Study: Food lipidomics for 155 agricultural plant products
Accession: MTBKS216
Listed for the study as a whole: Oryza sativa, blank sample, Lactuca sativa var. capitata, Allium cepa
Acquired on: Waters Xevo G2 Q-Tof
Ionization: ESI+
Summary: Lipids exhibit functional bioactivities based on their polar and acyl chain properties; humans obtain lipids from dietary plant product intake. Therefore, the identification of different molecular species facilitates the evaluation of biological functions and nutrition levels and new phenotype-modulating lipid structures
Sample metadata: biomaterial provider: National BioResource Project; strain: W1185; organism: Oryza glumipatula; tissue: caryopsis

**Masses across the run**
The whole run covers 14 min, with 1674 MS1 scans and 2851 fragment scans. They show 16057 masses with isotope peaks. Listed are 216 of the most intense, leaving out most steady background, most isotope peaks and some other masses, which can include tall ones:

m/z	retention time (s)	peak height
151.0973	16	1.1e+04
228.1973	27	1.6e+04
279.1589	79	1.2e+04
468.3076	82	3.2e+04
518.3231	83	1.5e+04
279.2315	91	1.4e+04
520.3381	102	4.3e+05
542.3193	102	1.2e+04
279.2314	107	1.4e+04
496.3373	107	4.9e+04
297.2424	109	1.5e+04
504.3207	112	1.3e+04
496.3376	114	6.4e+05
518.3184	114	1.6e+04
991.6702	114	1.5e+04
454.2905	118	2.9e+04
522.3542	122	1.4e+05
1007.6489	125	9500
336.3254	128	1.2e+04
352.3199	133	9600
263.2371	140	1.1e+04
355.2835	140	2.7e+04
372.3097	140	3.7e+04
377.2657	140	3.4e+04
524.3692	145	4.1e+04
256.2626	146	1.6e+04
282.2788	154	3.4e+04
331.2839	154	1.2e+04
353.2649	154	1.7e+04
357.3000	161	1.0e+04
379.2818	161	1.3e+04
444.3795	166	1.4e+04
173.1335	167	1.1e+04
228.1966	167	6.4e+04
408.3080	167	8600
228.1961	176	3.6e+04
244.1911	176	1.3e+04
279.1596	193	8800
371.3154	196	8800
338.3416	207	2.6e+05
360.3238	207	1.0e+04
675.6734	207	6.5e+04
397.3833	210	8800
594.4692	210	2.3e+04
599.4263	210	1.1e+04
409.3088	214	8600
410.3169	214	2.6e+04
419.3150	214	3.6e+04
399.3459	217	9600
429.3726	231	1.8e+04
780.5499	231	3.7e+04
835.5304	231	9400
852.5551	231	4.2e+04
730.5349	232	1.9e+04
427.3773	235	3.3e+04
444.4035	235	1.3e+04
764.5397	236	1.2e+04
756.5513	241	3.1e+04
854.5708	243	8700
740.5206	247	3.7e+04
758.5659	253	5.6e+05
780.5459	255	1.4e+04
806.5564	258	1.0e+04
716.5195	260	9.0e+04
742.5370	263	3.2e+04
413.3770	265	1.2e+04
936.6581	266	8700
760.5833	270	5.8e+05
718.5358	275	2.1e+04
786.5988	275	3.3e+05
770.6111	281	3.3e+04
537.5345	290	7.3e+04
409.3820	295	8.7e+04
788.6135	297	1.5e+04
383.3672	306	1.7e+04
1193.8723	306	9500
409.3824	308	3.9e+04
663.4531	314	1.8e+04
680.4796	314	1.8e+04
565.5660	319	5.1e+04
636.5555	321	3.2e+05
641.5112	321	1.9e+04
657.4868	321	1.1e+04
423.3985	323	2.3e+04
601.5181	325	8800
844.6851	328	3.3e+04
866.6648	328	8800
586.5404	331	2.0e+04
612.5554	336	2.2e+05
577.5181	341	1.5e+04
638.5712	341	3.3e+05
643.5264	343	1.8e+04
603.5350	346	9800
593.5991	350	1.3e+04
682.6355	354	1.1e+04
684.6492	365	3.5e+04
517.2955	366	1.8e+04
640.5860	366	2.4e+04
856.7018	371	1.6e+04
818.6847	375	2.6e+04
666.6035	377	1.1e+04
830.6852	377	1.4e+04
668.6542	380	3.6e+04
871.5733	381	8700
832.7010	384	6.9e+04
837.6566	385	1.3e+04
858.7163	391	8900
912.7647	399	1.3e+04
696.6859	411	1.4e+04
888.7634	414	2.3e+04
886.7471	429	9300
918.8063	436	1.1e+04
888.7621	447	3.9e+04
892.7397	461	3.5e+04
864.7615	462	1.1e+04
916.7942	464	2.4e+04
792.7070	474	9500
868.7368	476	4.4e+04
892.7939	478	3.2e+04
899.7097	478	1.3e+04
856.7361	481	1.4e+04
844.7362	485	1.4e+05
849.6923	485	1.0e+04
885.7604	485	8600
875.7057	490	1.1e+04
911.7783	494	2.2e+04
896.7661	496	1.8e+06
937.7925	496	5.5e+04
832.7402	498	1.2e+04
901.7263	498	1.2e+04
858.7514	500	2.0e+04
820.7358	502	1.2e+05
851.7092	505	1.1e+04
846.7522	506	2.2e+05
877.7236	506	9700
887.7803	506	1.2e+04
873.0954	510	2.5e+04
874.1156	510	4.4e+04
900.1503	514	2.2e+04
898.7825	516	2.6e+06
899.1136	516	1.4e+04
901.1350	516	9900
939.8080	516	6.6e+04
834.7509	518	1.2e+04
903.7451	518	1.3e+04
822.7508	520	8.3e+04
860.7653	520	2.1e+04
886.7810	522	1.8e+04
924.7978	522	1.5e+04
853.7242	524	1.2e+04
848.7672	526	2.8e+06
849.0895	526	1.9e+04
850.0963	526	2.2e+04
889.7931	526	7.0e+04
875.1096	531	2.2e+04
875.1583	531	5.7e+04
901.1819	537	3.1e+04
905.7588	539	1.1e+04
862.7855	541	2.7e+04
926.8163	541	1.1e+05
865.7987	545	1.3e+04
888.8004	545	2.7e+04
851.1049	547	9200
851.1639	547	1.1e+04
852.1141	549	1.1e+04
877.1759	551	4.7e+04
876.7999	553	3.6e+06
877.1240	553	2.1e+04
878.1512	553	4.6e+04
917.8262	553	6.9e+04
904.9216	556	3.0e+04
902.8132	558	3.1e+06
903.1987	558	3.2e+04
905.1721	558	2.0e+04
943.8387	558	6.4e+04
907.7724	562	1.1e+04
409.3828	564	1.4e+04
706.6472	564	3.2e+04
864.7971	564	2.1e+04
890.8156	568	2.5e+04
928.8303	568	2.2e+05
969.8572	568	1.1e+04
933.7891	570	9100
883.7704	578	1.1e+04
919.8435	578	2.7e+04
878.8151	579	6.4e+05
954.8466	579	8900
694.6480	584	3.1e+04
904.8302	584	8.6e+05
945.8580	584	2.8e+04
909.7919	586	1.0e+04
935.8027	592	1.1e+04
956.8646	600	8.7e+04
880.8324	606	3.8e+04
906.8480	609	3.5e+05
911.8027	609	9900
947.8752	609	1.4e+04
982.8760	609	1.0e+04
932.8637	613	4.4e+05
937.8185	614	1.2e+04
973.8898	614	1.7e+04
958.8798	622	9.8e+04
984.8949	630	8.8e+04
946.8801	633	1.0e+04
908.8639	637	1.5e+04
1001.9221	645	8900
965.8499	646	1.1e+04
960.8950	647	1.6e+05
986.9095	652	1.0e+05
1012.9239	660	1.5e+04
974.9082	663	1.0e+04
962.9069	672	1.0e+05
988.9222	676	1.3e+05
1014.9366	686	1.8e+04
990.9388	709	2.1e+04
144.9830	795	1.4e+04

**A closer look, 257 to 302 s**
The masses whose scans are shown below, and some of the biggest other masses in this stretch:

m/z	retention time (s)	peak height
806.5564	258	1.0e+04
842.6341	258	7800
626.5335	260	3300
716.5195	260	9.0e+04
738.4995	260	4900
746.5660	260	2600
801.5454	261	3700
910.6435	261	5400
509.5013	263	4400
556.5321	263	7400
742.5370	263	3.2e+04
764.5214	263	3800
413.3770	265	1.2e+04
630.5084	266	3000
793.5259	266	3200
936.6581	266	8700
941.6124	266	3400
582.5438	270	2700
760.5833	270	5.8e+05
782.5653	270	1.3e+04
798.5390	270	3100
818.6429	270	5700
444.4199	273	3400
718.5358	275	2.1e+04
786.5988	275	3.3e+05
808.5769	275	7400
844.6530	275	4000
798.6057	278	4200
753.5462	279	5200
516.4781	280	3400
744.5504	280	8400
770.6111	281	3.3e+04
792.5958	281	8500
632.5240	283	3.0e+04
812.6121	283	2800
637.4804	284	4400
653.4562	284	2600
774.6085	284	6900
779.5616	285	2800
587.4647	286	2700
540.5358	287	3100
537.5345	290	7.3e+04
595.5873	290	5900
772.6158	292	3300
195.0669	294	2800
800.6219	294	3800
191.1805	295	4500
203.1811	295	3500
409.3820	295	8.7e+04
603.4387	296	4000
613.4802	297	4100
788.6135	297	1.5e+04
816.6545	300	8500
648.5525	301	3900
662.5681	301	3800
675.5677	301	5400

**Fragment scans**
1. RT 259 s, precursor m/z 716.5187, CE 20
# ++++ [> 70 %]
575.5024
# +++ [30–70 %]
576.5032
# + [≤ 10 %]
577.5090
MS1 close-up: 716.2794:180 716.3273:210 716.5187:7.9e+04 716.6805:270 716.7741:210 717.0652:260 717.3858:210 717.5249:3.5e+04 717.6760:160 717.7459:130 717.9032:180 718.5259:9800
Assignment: phosphatidylethanolamine; PE 34:2; C39H74NO8P; [M+H]+. Only the total of carbons and double bonds is known.
Annotated peaks: 575.5024 = C37H67O4+ loss of C2H8NO4P

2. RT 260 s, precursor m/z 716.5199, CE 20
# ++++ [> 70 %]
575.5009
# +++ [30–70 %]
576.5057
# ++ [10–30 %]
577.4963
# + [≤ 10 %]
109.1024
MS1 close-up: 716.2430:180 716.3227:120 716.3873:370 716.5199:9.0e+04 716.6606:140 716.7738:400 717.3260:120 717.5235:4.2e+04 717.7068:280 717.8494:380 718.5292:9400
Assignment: phosphatidylethanolamine; PE 34:2; C39H74NO8P; [M+H]+.
Annotated peaks: 109.1024 = C8H13+; 575.5009 = C37H67O4+ loss of C2H8NO4P; 577.4963 = C33H70O5P+ loss of C6H5NO3

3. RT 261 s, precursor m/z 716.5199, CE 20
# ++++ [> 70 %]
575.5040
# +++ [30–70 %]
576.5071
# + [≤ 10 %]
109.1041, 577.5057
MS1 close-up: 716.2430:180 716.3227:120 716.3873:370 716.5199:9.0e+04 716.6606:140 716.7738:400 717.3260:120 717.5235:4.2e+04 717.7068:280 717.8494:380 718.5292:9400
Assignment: Lipid: PE 34:2 (C39H74NO8P, [M+H]+). Only the total of carbons and double bonds is known.
Annotated peaks: 575.5040 = C37H67O4+ loss of C2H8NO4P

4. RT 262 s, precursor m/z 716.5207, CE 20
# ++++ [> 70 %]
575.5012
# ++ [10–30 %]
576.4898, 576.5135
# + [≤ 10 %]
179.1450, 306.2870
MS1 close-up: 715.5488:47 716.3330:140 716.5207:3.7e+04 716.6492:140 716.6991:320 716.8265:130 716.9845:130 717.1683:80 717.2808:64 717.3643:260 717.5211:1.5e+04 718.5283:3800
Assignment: phosphatidylethanolamine; PE 34:2; C39H74NO8P; [M+H]+.
Annotated peaks: 575.5012 = C37H67O4+ loss of C2H8NO4P; 576.5135 = C33H71NO4P+ loss of C6H4O4

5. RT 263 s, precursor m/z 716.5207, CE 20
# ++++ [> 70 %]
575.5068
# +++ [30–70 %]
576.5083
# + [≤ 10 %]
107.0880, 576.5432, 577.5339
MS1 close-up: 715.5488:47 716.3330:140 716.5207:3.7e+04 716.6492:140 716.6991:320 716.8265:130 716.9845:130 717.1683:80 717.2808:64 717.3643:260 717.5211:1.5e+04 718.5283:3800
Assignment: PE 34:2, C39H74NO8P, [M+H]+; phosphatidylethanolamine by its class-specific fragments. Sum composition; the individual chains are not resolved.
Annotated peaks: 575.5068 = C37H67O4+ loss of C2H8NO4P

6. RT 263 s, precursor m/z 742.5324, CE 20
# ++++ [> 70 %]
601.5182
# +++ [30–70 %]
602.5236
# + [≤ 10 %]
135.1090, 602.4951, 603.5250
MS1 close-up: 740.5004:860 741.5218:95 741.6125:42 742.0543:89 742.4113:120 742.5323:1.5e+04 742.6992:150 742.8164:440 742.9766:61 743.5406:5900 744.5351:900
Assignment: Level 3: PE 36:3 | C41H76NO8P | [M+H]+.
Annotated peaks: 601.5182 = C39H69O4+ loss of C2H8NO4P

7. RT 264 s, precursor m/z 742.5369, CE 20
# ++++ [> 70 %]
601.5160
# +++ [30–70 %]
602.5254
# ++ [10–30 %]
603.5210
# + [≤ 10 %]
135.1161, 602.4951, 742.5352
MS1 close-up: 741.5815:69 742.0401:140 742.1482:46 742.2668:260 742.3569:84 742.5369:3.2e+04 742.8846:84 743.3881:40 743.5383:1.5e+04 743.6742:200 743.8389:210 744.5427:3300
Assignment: Level 3: PE 36:3 | C41H76NO8P | [M+H]+.
Annotated peaks: 135.1161 = C10H15+; 601.5160 = C39H69O4+ loss of C2H8NO4P; 602.5254 = C35H73NO4P+ loss of C6H4O4; 742.5352 = C41H77NO8P+ precursor

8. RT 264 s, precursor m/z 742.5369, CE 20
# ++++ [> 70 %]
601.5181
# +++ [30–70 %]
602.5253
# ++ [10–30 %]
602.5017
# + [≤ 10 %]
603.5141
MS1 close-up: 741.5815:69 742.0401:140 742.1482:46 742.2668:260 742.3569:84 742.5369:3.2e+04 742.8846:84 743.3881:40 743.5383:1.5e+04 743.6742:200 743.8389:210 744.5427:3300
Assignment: [M+H]+ of PE 36:3, C41H76NO8P (rule-based lipid annotation).
Annotated peaks: 601.5181 = C39H69O4+ loss of C2H8NO4P; 602.5253 = C35H73NO4P+ loss of C6H4O4

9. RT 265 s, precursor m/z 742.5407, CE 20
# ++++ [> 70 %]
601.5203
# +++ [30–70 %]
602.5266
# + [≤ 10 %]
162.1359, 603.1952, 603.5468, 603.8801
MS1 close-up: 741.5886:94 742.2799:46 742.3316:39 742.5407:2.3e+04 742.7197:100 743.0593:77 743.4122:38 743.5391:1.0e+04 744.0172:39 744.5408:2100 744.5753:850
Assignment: phosphatidylethanolamine; PE 36:3; C41H76NO8P; [M+H]+.
Annotated peaks: 601.5203 = C39H69O4+ loss of C2H8NO4P

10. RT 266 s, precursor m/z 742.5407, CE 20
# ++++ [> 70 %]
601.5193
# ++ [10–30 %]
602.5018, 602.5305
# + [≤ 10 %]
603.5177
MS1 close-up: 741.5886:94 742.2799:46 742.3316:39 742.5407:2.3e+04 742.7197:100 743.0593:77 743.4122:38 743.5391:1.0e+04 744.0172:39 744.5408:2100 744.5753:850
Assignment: PE 36:3, C41H76NO8P, [M+H]+; phosphatidylethanolamine by its class-specific fragments.
Annotated peaks: 601.5193 = C39H69O4+ loss of C2H8NO4P

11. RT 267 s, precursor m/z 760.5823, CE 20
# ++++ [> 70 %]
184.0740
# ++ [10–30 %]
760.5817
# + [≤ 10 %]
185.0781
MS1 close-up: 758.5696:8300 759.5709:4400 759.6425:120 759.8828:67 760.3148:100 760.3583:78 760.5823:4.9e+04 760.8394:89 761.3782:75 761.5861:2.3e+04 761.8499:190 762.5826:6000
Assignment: Ion C42H83NO8P+, likely [M+H]+ of C42H82NO8P; structure open. (p = 0.96).
Annotated peaks: 184.0740 = C5H15NO4P+; 760.5817 = C42H83NO8P+ precursor

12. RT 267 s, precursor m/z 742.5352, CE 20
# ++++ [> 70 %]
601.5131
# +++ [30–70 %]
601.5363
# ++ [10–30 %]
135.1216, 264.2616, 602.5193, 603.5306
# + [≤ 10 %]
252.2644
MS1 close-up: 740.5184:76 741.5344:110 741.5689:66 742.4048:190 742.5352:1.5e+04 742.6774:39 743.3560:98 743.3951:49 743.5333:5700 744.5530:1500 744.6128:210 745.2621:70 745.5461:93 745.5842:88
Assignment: Level 3: PE 36:3 | C41H76NO8P | [M+H]+.

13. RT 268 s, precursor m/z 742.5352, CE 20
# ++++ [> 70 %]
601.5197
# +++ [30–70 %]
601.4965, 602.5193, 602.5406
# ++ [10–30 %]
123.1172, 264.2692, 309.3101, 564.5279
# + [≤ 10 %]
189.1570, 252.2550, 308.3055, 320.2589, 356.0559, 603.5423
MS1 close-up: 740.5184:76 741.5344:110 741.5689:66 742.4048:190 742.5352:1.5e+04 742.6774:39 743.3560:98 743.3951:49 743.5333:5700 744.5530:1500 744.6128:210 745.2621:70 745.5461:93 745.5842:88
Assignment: phosphatidylethanolamine; PE 36:3; C41H76NO8P; [M+H]+.
Annotated peaks: 123.1172 = C9H15+; 264.2692 = C18H34N+; 320.2589 = C20H34NO2+; 601.4965 = C35H70O5P+ loss of C6H7NO3; 601.5197 = C39H69O4+ loss of C2H8NO4P

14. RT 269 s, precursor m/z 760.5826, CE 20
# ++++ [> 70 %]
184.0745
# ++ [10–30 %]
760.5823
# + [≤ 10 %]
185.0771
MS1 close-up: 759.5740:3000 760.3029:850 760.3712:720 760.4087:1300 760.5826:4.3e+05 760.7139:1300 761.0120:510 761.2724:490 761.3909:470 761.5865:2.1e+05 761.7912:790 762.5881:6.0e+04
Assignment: Ion C42H83NO8P+, likely [M+H]+ of C42H82NO8P; structure open. (p = 0.96) Likely class: Glycerophospholipids.

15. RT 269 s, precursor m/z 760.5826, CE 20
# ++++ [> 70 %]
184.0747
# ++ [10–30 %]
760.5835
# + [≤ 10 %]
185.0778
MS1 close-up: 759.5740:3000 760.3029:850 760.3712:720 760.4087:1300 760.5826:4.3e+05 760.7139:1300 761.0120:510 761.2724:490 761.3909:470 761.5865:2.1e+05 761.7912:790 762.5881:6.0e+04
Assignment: Ion C42H83NO8P+, likely [M+H]+ of C42H82NO8P; structure open. (p = 0.98)

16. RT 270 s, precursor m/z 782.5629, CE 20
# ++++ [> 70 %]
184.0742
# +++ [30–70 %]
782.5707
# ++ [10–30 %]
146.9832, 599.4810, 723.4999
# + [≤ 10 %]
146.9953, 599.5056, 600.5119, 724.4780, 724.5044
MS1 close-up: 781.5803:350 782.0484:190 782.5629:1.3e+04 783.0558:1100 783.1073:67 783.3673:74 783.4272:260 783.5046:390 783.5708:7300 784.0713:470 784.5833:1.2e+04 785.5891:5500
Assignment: Comes out with scan 11, and together they fit one molecule, C42H82NO8P, as [M+H]+ there and [M+Na]+ here. That would make the ion C42H82NNaO8P+.
Annotated peaks: 146.9832 = C4H4O4P+; 782.5707 = C42H82NNaO8P+ precursor

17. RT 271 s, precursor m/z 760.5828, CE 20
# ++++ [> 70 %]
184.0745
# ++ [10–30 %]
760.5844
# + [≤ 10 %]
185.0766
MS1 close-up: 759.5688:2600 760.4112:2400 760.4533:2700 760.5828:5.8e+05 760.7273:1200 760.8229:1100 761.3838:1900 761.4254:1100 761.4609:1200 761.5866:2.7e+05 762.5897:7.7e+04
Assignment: Ion C42H83NO8P+, likely [M+H]+ of C42H82NO8P; structure open. (p = 0.96) Likely class: Glycerophospholipids.

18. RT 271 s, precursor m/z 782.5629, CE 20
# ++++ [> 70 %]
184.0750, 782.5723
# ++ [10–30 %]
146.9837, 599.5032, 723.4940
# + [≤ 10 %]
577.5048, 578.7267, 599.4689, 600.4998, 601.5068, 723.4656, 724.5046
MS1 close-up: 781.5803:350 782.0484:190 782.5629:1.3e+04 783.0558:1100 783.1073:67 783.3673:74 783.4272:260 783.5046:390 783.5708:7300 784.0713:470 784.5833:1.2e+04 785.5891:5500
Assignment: Elutes with scan 11, and together they fit one molecule, C42H82NO8P, as [M+H]+ there and [M+Na]+ here. So this ion is probably C42H82NNaO8P+.
Annotated peaks: 146.9837 = C4H4O4P+; 184.0750 = C12H10NO+; 723.4940 = C39H73NaO8P+ loss of C3H9N; 782.5723 = C42H82NNaO8P+ precursor

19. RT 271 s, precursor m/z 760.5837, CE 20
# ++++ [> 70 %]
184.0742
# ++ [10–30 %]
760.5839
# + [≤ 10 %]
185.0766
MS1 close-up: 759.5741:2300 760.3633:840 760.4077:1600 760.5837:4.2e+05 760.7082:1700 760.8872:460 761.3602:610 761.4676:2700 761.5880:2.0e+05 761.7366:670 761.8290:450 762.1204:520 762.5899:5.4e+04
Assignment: Ion C42H83NO8P+, likely [M+H]+ of C42H82NO8P; structure open. (p = 0.98) Likely class: Glycerophospholipids.

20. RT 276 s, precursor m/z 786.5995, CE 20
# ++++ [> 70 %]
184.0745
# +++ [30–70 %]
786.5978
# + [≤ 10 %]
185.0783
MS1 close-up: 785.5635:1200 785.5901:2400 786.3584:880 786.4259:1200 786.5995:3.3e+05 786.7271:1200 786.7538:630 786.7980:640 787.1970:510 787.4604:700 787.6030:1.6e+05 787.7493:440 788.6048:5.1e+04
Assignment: Ion formula C44H85NO8P+; adduct and structure open. (p = 1.00) Likely class: Glycerophospholipids.

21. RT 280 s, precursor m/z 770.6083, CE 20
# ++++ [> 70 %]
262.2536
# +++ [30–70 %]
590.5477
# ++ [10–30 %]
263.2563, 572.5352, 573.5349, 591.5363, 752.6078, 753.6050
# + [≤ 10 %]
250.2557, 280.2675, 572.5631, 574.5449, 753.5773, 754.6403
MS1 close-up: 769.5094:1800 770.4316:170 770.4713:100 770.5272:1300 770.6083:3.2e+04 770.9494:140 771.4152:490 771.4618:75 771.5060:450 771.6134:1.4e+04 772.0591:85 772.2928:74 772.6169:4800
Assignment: Ion formula C44H84NO9+; adduct and structure open. (p = 1.00). Likely class: Sphingolipids.
Annotated peaks: 262.2536 = C18H32N+; 572.5631 = C35H74NO4+ loss of C9H10O5; 574.5449 = C34H72NO5+ loss of C10H12O4; 590.5477 = C38H72NO3+ loss of C6H12O6; 591.5363 = C38H71O4+ loss of C6H13NO5; 752.6078 = C44H82NO8+ loss of H2O

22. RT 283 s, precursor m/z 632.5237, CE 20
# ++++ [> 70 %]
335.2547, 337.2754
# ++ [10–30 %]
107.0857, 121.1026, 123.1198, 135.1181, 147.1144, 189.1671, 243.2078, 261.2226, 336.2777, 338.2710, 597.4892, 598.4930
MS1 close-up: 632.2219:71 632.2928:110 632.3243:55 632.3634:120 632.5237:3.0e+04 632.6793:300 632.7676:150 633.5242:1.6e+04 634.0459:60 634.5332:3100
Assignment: Level 3: DG 18:2_18:3 | C39H66O5 | [M+NH4]+.
Annotated peaks: 107.0857 = C8H11+; 135.1181 = C10H15+; 261.2226 = C18H29O+; 337.2754 = C21H37O3+; 338.2710 = C20H36NO3+; 597.4892 = C39H65O4+ loss of H2O + NH3

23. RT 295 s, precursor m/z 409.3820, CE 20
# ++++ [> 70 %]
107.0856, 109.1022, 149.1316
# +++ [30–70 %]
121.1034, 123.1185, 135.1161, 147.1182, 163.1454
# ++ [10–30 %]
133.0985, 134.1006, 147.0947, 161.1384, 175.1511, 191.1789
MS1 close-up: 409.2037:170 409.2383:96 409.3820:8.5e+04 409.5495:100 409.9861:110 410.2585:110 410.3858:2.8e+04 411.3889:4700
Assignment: Ion formula C30H49+; adduct and structure open. A better scan would help confirm this. (p = 0.93).
Annotated peaks: 107.0856 = C8H11+; 109.1022 = C8H13+; 135.1161 = C10H15+; 147.1182 = C11H15+; 149.1316 = C11H17+; 191.1789 = C14H23+

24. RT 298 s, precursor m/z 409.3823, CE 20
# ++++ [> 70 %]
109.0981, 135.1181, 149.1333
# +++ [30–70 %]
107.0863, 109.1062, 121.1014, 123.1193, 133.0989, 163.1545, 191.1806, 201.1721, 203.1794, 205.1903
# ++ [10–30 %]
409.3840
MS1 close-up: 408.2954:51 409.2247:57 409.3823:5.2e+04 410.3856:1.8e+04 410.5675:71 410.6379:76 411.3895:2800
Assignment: Ion formula C30H49+; adduct and structure open. Some main peaks are unassigned, so the spectrum may be mixed.

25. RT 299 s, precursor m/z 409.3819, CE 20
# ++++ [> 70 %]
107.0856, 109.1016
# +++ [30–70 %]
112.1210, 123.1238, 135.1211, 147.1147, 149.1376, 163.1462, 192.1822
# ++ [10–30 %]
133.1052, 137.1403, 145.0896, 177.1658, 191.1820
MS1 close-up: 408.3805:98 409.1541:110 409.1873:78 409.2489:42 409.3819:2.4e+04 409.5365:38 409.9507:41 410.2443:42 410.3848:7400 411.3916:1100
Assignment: Ion formula probably C30H49+. Some main peaks are unassigned, so the spectrum may be mixed.

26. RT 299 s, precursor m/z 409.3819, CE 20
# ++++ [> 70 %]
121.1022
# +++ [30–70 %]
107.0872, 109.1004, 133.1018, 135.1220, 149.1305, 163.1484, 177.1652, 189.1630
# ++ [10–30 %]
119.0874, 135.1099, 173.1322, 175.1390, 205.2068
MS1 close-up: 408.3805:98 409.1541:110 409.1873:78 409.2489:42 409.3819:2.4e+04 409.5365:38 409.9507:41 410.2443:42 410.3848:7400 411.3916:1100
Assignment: Ion formula C30H49+; adduct and structure open. A better scan would help confirm this. (p = 0.91).
Annotated peaks: 109.1004 = C8H13+; 121.1022 = C9H13+; 133.1018 = C10H13+; 163.1484 = C12H19+; 173.1322 = C13H17+; 177.1652 = C13H21+; 189.1630 = C14H21+

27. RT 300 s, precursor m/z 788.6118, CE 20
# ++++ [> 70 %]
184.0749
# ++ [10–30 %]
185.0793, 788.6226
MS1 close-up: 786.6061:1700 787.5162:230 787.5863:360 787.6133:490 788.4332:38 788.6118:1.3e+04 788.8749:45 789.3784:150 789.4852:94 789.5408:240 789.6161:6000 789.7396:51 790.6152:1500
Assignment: Lipid: PC 36:1 (C44H86NO8P, [M+H]+).

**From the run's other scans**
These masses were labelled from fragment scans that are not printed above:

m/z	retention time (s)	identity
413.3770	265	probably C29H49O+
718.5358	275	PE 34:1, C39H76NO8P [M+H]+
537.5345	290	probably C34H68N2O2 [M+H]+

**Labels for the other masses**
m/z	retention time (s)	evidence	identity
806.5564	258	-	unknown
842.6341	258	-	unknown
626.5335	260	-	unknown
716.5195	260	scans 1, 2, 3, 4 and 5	PE 34:2, C39H74NO8P [M+H]+
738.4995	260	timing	probably [M+Na]+ of the molecule that gives 716.5195 (PE 34:2)
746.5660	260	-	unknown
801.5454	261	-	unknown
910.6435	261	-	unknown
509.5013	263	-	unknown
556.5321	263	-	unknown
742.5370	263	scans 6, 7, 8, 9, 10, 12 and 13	PE 36:3, C41H76NO8P [M+H]+
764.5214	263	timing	probably [M+Na]+ of the molecule that gives 742.5370 (PE 36:3)
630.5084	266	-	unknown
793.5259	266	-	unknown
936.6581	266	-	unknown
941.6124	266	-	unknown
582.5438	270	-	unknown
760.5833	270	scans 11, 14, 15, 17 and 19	probably C42H82NO8P [M+H]+
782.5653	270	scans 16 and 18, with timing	probably [M+Na]+ of the molecule that gives 760.5833 (C42H82NO8P)
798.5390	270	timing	probably [M+K]+ of the molecule that gives 760.5833 (C42H82NO8P)
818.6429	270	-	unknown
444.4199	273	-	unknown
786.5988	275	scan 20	C44H85NO8P+
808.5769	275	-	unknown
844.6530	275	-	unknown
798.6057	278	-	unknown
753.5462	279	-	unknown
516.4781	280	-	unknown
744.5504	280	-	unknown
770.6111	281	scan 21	C44H84NO9+
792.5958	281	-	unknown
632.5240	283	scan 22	DG 18:2_18:3, C39H66O5 [M+NH4]+
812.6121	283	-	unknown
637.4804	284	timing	probably [M+Na]+ of the molecule that gives 632.5240 (DG 18:2_18:3)
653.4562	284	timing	probably [M+K]+ of the molecule that gives 632.5240 (DG 18:2_18:3)
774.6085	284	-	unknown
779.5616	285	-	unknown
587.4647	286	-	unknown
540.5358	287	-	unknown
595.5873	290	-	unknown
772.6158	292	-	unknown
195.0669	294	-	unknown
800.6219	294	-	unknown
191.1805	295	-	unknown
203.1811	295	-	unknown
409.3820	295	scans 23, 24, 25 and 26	probably C30H49+
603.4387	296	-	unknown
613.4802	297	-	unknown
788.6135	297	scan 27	PC 36:1, C44H86NO8P [M+H]+
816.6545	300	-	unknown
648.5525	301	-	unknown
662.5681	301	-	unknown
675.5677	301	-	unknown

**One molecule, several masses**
- At 260 s, 2 masses probably come from one molecule, PE 34:2 (C39H74NO8P): 716.5195 [M+H]+ and 738.4995 [M+Na]+.
- At 263 s, 2 masses probably come from one molecule, PE 36:3 (C41H76NO8P): 742.5370 [M+H]+ and 764.5214 [M+Na]+.
- At 270 s, 3 masses probably come from one molecule, C42H82NO8P: 760.5833 [M+H]+, 782.5653 [M+Na]+ and 798.5390 [M+K]+.
- At 283 s, 3 masses probably come from one molecule, DG 18:2_18:3 (C39H66O5): 632.5240 [M+NH4]+, 637.4804 [M+Na]+ and 653.4562 [M+K]+.